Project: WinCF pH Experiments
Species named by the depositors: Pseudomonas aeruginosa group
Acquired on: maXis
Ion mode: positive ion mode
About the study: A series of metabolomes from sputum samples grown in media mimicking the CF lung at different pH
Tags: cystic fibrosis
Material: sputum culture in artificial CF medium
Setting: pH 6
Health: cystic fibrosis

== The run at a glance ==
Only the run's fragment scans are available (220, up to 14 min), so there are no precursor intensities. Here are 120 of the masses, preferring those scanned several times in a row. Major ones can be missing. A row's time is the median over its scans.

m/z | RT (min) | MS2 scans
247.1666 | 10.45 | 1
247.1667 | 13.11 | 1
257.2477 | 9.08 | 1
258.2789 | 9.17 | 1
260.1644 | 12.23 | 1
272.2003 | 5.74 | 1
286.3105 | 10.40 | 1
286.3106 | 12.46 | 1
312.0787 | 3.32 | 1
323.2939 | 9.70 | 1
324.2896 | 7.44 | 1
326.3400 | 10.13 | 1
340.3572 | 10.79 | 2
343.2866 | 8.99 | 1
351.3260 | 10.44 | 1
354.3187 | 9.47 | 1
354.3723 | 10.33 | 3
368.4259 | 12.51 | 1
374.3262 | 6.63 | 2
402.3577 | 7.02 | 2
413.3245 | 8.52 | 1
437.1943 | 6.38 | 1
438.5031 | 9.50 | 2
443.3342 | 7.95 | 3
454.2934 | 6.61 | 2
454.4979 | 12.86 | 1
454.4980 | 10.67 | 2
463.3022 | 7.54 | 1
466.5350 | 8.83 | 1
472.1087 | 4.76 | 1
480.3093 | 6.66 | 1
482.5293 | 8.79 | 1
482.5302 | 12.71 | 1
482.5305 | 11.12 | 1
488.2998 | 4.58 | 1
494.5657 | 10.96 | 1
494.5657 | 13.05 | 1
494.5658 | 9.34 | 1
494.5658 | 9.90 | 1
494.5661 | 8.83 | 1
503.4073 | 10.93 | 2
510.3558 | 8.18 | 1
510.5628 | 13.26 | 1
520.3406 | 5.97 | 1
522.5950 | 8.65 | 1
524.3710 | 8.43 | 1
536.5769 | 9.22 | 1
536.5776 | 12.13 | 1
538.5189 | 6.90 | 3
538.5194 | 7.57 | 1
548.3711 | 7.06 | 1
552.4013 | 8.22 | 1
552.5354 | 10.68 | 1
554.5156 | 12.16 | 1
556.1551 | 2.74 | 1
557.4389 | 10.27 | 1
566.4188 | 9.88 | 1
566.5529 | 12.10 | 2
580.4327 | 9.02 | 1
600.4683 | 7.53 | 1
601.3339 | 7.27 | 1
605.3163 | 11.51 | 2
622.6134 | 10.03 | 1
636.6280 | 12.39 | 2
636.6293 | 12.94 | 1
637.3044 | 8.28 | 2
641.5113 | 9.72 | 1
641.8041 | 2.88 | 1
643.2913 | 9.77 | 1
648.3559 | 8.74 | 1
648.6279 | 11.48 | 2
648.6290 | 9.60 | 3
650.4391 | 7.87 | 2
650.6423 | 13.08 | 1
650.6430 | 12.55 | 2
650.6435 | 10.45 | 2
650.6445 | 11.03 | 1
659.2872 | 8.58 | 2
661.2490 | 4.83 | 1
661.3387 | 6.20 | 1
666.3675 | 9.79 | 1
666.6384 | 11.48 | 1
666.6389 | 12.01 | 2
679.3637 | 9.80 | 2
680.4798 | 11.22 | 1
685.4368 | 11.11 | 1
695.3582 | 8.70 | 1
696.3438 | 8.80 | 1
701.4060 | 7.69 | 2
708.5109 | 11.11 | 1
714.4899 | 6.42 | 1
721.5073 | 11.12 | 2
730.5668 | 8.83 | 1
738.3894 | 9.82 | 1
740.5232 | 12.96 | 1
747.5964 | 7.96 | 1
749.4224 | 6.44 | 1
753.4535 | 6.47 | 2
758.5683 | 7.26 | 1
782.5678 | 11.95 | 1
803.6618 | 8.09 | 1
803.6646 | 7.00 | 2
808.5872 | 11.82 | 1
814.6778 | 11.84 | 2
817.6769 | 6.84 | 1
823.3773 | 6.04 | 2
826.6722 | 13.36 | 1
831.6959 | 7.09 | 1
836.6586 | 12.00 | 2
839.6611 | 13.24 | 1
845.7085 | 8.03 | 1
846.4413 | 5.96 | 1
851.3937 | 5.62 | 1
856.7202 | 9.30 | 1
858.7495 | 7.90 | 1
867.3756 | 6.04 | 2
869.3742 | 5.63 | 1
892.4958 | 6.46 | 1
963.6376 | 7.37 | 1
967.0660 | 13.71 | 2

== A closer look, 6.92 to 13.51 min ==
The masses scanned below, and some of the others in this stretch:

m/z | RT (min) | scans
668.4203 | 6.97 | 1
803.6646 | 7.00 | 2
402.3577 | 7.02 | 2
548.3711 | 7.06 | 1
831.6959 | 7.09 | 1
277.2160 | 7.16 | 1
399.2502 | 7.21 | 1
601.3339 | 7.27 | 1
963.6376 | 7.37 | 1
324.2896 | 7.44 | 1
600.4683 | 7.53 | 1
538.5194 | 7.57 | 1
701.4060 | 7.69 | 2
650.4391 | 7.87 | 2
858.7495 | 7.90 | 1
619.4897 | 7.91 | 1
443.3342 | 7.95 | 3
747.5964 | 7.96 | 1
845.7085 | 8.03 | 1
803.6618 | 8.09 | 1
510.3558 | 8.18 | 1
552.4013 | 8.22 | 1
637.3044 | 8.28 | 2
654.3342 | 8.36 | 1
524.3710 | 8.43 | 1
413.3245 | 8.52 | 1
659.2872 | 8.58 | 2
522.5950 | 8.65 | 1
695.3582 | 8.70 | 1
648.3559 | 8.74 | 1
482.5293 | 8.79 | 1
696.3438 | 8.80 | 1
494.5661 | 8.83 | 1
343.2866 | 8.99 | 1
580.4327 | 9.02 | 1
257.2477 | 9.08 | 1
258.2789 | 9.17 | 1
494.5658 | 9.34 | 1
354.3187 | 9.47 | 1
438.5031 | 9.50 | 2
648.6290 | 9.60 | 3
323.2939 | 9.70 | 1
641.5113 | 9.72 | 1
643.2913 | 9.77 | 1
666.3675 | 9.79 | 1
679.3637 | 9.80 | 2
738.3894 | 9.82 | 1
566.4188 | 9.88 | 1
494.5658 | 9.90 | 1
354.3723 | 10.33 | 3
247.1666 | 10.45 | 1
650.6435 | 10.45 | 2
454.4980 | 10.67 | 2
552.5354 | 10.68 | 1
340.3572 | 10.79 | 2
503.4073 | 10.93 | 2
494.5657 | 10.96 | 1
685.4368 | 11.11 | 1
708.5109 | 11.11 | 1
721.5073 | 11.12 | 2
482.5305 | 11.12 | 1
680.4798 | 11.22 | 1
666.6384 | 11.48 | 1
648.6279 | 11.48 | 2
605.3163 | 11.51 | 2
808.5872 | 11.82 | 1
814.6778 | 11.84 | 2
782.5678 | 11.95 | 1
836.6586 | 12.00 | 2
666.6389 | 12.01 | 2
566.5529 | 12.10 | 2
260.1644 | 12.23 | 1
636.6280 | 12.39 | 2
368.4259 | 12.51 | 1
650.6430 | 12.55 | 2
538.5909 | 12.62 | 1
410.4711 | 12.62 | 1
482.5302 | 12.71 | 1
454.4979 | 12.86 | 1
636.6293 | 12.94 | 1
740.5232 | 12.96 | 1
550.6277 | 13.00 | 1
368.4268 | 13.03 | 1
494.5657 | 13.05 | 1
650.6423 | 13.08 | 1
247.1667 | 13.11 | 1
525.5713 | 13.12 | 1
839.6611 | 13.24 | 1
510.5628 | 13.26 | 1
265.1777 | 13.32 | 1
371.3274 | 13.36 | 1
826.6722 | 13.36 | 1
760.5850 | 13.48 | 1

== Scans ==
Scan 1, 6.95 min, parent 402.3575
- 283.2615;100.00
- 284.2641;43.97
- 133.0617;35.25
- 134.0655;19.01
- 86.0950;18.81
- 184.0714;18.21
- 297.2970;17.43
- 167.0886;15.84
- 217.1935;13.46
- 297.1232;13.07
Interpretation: Best ion formula, uncertain: C23H48NO4+. Some main peaks are unassigned, so the spectrum may be mixed.

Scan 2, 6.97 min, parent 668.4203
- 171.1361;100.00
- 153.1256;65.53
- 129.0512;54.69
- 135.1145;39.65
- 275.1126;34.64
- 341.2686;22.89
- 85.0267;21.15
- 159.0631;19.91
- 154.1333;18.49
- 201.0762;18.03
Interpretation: Best ion formula, uncertain: C32H62NO13+. Another ion of the same compound would help confirm this. Some main peaks are unassigned, so the spectrum may be mixed.

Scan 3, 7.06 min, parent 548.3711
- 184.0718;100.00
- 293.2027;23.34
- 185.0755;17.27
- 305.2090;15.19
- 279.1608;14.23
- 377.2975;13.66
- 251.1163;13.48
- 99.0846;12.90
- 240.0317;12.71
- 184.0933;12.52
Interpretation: Best ion formula, uncertain: C28H55NO7P+.
Fragment ions:
251.1163 C13H17NO4+•

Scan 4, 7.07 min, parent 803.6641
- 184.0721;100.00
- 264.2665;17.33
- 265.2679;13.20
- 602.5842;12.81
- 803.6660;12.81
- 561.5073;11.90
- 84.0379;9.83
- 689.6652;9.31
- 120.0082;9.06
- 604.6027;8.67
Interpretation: Best ion formula, uncertain: C45H92N2O7P+.
Fragment ions:
803.6660 C45H92N2O7P+ precursor
689.6652 C41H90N2O3P+ loss of C4H2O4
604.6027 C40H78NO2+ loss of C5H14NO5P
602.5842 C40H76NO2+
264.2665 C18H34N+

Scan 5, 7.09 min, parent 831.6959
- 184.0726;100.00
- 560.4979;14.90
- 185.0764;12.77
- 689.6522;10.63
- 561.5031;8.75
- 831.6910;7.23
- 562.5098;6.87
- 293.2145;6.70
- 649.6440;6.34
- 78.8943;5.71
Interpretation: A weak lead: SM 42:0;O4, C47H97N2O8P, [M+H-H2O]+.
Fragment ions:
831.6910 C47H96N2O7P+ precursor
561.5031 C33H70O4P+

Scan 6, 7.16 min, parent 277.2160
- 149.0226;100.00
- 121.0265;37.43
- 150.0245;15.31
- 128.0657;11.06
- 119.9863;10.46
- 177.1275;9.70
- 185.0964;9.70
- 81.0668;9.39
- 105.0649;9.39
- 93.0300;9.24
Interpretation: Best ion formula, uncertain: C18H29O2+. Some main peaks are unassigned, so the spectrum may be mixed.

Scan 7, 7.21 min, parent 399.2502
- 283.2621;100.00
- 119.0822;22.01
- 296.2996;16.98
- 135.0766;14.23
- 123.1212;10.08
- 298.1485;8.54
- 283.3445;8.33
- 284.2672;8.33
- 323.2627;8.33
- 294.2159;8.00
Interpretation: Best ion formula, uncertain: C23H36NaO4+. Another ion of the same compound would help confirm this.

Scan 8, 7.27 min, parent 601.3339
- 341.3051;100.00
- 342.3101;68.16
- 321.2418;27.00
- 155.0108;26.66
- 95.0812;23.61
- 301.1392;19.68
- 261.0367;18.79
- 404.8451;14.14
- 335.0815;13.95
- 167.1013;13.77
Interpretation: A weak lead: LPI 18:0, C27H53O12P, [M+H]+.

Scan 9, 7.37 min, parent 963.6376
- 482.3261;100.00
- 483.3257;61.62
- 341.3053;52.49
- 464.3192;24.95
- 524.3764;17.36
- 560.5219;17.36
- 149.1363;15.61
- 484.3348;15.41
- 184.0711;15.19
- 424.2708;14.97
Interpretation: Best ion formula, uncertain: C46H97N2O14P2+. A better scan would help confirm this.
Fragment ions:
560.5219 C33H70NO5+
341.3053 C21H41O3+

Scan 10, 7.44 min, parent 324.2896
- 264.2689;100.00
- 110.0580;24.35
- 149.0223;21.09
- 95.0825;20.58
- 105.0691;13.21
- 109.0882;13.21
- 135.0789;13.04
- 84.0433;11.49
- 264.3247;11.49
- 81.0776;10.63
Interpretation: Composition C20H38NO2+; not identified further.

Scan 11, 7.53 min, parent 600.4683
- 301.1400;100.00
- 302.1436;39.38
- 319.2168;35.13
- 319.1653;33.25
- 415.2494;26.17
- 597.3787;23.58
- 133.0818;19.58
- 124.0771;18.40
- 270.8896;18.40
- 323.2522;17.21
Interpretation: Composition C30H66NO10+; not identified further. A better scan would help confirm this. Some main peaks are unassigned, so the spectrum may be mixed.

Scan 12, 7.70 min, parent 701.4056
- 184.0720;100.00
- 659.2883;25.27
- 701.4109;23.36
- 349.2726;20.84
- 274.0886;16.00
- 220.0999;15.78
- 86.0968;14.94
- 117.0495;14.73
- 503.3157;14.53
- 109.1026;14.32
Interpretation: Low-mass fragments fit 86.0968 C5H12N+.

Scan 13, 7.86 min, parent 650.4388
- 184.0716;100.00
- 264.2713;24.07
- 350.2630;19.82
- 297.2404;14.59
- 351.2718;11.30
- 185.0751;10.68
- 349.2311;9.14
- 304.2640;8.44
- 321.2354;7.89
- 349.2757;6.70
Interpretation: Best ion formula, uncertain: C33H65NO9P+.
Fragment ions:
351.2718 C18H39O6+
304.2640 C20H34NO+
297.2404 C18H33O3+

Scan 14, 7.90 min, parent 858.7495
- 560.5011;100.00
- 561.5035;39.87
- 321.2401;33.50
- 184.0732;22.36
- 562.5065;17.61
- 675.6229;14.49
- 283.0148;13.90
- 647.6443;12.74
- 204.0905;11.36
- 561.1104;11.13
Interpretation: Best ion formula, uncertain: C54H100NO6+. A better scan would help confirm this.
Fragment ions:
647.6443 C47H83+
560.5011 C36H66NO3+
321.2401 C20H33O3+

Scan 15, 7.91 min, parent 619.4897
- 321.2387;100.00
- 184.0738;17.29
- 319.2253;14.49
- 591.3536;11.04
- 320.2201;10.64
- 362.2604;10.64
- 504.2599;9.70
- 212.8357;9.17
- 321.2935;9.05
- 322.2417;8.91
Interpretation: Best ion formula, uncertain: C38H67O6+. A better scan would help confirm this.

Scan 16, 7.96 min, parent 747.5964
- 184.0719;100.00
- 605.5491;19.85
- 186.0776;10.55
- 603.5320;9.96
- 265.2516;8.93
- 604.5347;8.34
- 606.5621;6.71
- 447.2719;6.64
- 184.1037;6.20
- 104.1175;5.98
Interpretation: A weak lead: SM 36:1;O3, C41H83N2O7P, [M+H]+. A better scan would help confirm this.
Fragment ions:
265.2516 C18H33O+

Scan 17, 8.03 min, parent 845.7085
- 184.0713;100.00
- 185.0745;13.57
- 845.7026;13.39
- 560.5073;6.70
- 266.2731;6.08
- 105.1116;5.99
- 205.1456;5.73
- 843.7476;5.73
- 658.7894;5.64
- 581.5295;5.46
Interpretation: Best ion formula, uncertain: C48H98N2O7P+. A better scan would help confirm this.

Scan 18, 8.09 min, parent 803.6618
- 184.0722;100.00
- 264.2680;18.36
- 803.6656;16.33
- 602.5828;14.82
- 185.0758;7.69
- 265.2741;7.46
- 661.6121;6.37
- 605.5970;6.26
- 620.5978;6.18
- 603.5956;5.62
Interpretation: Best ion formula, uncertain: C45H92N2O7P+. Class: Glycerophospholipids.
Fragment ions:
803.6656 C45H92N2O7P+ precursor
620.5978 C40H78NO3+ loss of C5H14NO4P
605.5970 C39H77N2O2+ loss of C6H15O5P
602.5828 C40H76NO2+
264.2680 C18H34N+

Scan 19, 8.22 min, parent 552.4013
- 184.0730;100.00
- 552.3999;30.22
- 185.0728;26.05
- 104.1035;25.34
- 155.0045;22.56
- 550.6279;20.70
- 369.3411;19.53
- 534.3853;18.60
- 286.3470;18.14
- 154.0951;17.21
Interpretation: C28H59NO7P+; most likely C28H58NO7P as [M+H]+. No structure assigned.

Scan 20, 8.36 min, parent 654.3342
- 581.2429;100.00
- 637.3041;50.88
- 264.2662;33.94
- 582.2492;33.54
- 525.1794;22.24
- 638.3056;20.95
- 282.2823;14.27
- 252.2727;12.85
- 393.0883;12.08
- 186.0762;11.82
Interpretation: Mass differences fit NH3 to 637.3041.

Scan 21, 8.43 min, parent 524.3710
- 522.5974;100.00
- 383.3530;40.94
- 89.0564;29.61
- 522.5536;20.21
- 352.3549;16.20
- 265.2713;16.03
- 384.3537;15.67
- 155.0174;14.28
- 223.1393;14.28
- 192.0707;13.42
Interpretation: Best ion formula, uncertain: C26H55NO7P+.

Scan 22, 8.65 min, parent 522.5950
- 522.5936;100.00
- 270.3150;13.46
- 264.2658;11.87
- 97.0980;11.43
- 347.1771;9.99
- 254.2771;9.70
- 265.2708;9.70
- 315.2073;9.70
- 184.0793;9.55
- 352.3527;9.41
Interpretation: Best ion formula, uncertain: C36H76N+. A better scan would help confirm this.

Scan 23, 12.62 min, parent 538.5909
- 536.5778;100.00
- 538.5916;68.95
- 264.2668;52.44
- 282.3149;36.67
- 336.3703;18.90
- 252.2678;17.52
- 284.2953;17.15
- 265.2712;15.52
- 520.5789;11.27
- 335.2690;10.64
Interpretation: Best ion formula, uncertain: C36H76NO+.

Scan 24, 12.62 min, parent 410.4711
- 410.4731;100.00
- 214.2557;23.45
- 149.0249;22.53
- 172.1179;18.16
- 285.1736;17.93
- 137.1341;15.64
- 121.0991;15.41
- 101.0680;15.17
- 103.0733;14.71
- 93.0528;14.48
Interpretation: Best ion formula, uncertain: C28H60N+. A better scan would help confirm this. Some main peaks are unassigned, so the spectrum may be mixed.

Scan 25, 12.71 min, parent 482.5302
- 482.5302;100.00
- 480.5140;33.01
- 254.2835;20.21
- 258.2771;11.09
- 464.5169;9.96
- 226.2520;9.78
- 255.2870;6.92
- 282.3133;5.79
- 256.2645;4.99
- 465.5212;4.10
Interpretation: C32H68NO+; most likely C32H67NO as [M+H]+. No structure assigned.
Possible structures for C32H67NO [M+H]+ (probability):
N-hexadecylhexadecan-1-amine oxide, CCCCCCCCCCCCCCCC[NH+]([O-])CCCCCCCCCCCCCCCC (26%)
CCCCCCCCCCCCCCCCCC[NH+]([O-])CCCCCCCCCCCCCC (in silico) (3%)
something else (71%)
Fragment ions:
482.5302 C32H68NO+ precursor
464.5169 C32H66N+ loss of H2O
258.2771 C16H36NO+
256.2645 C16H34NO+
254.2835 C17H36N+
226.2520 C15H32N+

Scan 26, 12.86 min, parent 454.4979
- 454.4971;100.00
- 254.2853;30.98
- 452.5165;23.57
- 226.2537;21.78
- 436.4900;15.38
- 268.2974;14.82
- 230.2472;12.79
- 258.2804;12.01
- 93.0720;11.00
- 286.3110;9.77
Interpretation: Best ion formula, uncertain: C30H64NO+.

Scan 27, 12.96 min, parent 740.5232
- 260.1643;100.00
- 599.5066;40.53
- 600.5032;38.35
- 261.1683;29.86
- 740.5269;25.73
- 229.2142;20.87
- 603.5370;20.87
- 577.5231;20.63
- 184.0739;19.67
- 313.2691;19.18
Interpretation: Best ion formula, uncertain: C41H75NO8P+.

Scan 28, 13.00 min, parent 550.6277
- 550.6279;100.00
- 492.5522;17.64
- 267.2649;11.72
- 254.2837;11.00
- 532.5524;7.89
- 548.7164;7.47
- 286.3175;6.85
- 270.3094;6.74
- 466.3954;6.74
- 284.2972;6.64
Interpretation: Best ion formula, uncertain: C38H80N+.

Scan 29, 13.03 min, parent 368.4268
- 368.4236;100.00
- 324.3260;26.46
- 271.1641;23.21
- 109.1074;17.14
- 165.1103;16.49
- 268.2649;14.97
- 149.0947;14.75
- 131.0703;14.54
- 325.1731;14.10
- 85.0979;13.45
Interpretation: Best ion formula, uncertain: C25H54N+. A better scan would help confirm this. Some main peaks are unassigned, so the spectrum may be mixed.

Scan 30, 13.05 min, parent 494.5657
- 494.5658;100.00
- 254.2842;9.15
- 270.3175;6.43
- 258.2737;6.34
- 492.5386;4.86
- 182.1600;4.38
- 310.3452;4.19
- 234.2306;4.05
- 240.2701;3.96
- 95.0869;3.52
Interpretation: Best ion formula, uncertain: C34H72N+.

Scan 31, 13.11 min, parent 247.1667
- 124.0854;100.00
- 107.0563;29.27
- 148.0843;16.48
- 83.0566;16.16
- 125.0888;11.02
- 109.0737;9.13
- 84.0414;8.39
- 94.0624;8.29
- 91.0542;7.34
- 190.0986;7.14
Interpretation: Best ion formula, uncertain: C12H19N6+. A better scan would help confirm this.

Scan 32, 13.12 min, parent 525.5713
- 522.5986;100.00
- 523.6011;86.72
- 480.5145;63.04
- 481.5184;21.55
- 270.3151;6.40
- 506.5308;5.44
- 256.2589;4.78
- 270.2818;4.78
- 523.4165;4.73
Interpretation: Reads as inorganic or metal-containing ion.

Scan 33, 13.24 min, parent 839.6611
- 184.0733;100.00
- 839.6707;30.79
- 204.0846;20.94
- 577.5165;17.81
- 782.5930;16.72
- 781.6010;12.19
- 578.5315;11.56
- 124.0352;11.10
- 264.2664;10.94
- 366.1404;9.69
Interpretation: A weak lead: PC O-40:5, C48H88NO7P, [M+NH4]+.
Fragment ions:
839.6707 C48H92N2O7P+ precursor
782.5930 C44H83N2O7P+•
781.6010 C45H84NO7P+•

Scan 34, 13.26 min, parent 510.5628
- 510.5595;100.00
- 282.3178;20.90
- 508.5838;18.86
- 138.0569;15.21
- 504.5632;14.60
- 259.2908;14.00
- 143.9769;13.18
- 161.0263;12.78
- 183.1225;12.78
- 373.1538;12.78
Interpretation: Best ion formula, uncertain: C34H72NO+. A better scan would help confirm this. Some main peaks are unassigned, so the spectrum may be mixed.

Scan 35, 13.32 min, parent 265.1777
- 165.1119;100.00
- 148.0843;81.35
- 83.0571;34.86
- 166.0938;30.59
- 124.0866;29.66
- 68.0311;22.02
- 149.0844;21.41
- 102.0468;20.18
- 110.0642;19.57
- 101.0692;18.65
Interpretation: Best ion formula, uncertain: C12H21N6O+. Another ion of the same compound would help confirm this. Some main peaks are unassigned, so the spectrum may be mixed.

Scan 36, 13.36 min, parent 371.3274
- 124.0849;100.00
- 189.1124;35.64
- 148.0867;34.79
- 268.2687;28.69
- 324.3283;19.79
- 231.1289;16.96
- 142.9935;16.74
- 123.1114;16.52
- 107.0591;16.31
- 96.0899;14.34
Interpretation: Best ion formula, uncertain: C21H43N2O3+. A better scan would help confirm this. Some main peaks are unassigned, so the spectrum may be mixed.

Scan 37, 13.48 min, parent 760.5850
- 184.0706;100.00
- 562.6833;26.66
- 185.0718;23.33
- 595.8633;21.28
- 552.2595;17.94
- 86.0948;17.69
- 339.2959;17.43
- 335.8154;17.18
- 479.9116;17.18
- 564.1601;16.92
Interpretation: Composition C42H83NO8P+; not identified further. Some main peaks are unassigned, so the spectrum may be mixed.

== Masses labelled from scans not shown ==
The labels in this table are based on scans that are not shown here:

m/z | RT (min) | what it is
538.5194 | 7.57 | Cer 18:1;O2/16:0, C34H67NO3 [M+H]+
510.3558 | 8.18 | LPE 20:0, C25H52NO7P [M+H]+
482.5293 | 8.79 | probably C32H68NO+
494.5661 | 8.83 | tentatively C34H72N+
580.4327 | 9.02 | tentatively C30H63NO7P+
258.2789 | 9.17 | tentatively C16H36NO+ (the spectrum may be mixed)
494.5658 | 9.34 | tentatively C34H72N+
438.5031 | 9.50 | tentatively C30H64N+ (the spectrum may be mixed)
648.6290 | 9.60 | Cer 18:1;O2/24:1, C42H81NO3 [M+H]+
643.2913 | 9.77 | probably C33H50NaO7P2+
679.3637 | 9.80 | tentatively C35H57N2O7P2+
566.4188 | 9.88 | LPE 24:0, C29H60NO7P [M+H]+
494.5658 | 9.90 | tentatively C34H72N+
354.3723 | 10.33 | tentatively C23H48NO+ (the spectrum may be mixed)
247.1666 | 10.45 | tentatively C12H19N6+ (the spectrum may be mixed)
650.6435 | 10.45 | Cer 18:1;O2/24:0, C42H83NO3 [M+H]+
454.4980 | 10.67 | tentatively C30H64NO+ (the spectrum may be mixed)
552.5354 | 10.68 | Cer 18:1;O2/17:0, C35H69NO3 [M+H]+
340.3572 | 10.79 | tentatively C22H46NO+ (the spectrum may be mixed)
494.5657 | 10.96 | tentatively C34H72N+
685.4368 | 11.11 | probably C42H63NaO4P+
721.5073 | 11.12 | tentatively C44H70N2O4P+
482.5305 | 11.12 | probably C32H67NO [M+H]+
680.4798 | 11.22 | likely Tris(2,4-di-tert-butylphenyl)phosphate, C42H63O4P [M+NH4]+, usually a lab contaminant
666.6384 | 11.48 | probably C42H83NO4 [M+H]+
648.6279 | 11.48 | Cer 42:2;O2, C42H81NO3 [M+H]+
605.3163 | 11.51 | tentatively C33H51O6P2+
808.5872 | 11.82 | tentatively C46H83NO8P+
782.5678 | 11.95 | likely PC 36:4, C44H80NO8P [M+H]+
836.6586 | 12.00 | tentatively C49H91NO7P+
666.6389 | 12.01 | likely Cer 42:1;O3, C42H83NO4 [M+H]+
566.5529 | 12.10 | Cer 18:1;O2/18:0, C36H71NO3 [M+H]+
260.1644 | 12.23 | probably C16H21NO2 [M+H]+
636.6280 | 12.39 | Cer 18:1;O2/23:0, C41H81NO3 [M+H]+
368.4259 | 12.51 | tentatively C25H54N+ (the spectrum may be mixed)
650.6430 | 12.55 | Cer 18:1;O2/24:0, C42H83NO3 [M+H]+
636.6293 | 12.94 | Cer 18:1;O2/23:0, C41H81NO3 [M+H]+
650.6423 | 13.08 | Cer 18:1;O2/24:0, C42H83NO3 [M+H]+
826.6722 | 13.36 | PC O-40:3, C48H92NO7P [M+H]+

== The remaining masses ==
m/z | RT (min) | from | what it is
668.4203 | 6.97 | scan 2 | tentatively C32H62NO13+ (the spectrum may be mixed)
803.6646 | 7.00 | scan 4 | tentatively C45H92N2O7P+
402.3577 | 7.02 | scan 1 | tentatively C23H48NO4+ (the spectrum may be mixed)
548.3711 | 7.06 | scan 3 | tentatively C28H55NO7P+
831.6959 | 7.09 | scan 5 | tentatively SM 42:0;O4, C47H97N2O8P [M+H-H2O]+
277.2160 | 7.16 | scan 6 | tentatively C18H29O2+ (the spectrum may be mixed)
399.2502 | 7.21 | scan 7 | tentatively C23H36NaO4+
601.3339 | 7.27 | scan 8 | tentatively LPI 18:0, C27H53O12P [M+H]+
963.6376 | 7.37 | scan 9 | tentatively C46H97N2O14P2+
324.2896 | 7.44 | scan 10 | probably C20H38NO2+
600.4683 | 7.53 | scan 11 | probably C30H66NO10+ (the spectrum may be mixed)
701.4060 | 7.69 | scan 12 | unlabelled
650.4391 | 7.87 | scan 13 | tentatively C33H65NO9P+
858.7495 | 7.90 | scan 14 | tentatively C54H100NO6+
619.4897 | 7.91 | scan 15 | tentatively C38H67O6+
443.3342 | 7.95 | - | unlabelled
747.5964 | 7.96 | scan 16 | tentatively SM 36:1;O3, C41H83N2O7P [M+H]+
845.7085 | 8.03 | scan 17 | tentatively C48H98N2O7P+
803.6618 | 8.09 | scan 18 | tentatively C45H92N2O7P+
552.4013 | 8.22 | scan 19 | probably C28H58NO7P [M+H]+
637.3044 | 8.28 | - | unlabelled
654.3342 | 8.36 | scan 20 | unlabelled
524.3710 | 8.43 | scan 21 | tentatively C26H55NO7P+
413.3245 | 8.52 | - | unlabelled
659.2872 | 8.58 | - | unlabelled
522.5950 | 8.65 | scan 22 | tentatively C36H76N+
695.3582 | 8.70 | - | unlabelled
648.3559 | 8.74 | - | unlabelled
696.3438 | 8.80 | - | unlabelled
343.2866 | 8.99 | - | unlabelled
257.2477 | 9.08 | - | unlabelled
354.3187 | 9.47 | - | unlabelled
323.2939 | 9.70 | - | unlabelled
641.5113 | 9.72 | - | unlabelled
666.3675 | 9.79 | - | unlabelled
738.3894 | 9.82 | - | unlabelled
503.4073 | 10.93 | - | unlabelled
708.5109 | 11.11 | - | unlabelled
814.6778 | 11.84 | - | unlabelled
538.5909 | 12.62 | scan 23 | tentatively C36H76NO+
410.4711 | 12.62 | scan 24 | tentatively C28H60N+ (the spectrum may be mixed)
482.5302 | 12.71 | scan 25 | probably C32H67NO [M+H]+
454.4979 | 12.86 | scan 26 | tentatively C30H64NO+
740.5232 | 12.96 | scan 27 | tentatively C41H75NO8P+
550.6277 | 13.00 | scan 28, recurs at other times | tentatively C38H80N+ (perhaps background, or a peak's tail)
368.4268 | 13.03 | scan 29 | tentatively C25H54N+ (the spectrum may be mixed)
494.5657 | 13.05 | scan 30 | tentatively C34H72N+
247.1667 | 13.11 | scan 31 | tentatively C12H19N6+
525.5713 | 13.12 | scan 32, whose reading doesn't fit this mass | unlabelled
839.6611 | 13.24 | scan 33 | tentatively PC O-40:5, C48H88NO7P [M+NH4]+
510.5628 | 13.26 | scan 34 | tentatively C34H72NO+ (the spectrum may be mixed)
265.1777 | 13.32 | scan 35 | tentatively C12H21N6O+ (the spectrum may be mixed)
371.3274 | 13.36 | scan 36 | tentatively C21H43N2O3+ (the spectrum may be mixed)
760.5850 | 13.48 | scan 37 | probably C42H83NO8P+ (the spectrum may be mixed)